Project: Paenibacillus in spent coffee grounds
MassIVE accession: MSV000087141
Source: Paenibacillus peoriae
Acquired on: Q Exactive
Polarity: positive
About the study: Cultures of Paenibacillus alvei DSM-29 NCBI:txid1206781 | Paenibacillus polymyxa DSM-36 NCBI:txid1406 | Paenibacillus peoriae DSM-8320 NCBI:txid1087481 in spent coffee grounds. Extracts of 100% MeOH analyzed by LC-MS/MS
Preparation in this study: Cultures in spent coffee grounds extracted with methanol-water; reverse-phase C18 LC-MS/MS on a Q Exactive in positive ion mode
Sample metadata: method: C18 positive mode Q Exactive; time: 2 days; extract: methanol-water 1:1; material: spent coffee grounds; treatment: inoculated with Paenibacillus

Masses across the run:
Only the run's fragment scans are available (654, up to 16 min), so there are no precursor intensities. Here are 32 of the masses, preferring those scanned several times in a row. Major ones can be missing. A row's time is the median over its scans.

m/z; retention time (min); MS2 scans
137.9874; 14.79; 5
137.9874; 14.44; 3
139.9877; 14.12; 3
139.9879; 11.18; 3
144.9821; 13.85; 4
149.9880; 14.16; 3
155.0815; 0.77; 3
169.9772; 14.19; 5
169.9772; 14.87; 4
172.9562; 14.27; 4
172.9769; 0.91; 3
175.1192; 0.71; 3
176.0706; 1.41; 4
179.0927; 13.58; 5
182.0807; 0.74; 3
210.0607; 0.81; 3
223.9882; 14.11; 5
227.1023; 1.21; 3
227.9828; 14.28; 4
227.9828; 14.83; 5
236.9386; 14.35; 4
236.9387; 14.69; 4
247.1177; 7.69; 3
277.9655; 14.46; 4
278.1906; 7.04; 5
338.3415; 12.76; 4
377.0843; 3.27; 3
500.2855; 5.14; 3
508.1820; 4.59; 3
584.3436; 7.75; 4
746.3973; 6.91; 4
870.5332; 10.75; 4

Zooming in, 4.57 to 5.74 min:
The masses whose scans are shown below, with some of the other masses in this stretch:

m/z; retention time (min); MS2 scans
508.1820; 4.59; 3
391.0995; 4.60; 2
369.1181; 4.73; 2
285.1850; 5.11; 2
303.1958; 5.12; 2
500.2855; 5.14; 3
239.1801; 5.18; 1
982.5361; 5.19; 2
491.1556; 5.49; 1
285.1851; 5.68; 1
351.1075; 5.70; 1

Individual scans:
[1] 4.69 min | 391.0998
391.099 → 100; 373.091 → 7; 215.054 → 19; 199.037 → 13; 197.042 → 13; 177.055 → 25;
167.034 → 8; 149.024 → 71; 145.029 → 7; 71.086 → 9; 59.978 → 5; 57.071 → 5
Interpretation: [M+Na]+ of C17H20O9. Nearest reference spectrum 3-O-Feruloylquinic acid, OC1(C(=O)O)CC(O)C(O)C(OC(=O)C=Cc2ccc(O)c(OC)c2)C1; the fit is partial, so an isomer is as likely.
Fragment ions:
m/z 391.099 C17H20NaO9+ precursor
m/z 199.037 C10H8NaO3+
m/z 197.042 C7H10NaO5+
m/z 177.055 C10H9O3+
m/z 149.024 C8H5O3+
m/z 145.029 C9H5O2+
m/z 71.086 C5H11+
m/z 57.071 C4H9+

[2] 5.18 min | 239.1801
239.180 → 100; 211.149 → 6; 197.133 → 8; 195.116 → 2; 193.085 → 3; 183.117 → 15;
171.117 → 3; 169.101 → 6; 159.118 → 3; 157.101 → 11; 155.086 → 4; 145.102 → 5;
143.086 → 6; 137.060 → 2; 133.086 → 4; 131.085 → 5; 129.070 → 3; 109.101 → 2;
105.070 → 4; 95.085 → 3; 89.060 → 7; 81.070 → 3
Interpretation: Composition C18H23+; not identified further. Estimated probability 1.00.
Fragment ions:
m/z 239.180 C18H23+ precursor
m/z 211.149 C16H19+ loss of C2H4
m/z 197.133 C15H17+ loss of C3H6
m/z 183.117 C14H15+ loss of C4H8
m/z 171.117 C13H15+ loss of C5H8
m/z 169.101 C13H13+ loss of C5H10
m/z 159.118 C12H15+ loss of C6H8
m/z 157.101 C12H13+ loss of C6H10
m/z 155.086 C12H11+ loss of C6H12
m/z 145.102 C11H13+ loss of C7H10
m/z 143.086 C11H11+ loss of C7H12
m/z 131.085 C10H11+
m/z 129.070 C10H9+
m/z 109.101 C8H13+
m/z 105.070 C8H9+
m/z 95.085 C7H11+
m/z 81.070 C6H9+

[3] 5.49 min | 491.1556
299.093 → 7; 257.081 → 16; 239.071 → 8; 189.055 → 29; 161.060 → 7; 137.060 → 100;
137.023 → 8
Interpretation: Precursor ion composition C24H27O11+; no structure assigned.
Fragment ions:
m/z 299.093 C17H15O5+
m/z 257.081 C15H13O4+
m/z 239.071 C15H11O3+
m/z 189.055 C11H9O3+
m/z 161.060 C10H9O2+
m/z 137.060 C8H9O2+
m/z 137.023 C7H5O3+

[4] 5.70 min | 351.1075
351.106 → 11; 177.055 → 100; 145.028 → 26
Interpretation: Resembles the [M+H-H2O]+ spectrum of Chlorogenic Acid (O=C(C=Cc1ccc(O)c(O)c1)OC1CC(O)(C(=O)O)CC(O)C1O, m/z 337.0918); the precursor differs by +CH2. That gives C17H19O8+. Likely change: one more CH2 (methylated form or homolog).
Fragment ions:
m/z 351.106 C17H19O8+ precursor
m/z 177.055 C10H9O3+
m/z 145.028 C9H5O2+

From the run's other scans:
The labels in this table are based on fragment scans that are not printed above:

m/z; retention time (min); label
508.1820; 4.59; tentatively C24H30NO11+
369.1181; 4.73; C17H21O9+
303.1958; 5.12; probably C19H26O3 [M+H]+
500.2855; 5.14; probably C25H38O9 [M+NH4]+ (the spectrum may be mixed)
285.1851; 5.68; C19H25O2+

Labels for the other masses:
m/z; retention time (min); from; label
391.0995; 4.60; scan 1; tentatively 3-O-Feruloylquinic acid or an isomer, C17H20O9 [M+Na]+
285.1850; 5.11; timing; probably [M+H-H2O]+ of the molecule that gives 303.1958 (C19H26O3)
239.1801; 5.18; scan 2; C18H23+
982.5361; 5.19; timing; probably [2M+NH4]+ of the molecule that gives 500.2855 (C25H38O9)
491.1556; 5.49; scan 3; C24H27O11+
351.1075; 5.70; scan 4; C17H19O8+

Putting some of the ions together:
- At 5.12 min, 2 masses probably come from one molecule, C19H26O3: 303.1958 [M+H]+ and 285.1850 [M+H-H2O]+.
- At 5.14 min, 2 masses probably come from one molecule, C25H38O9: 500.2855 [M+NH4]+ and 982.5361 [2M+NH4]+.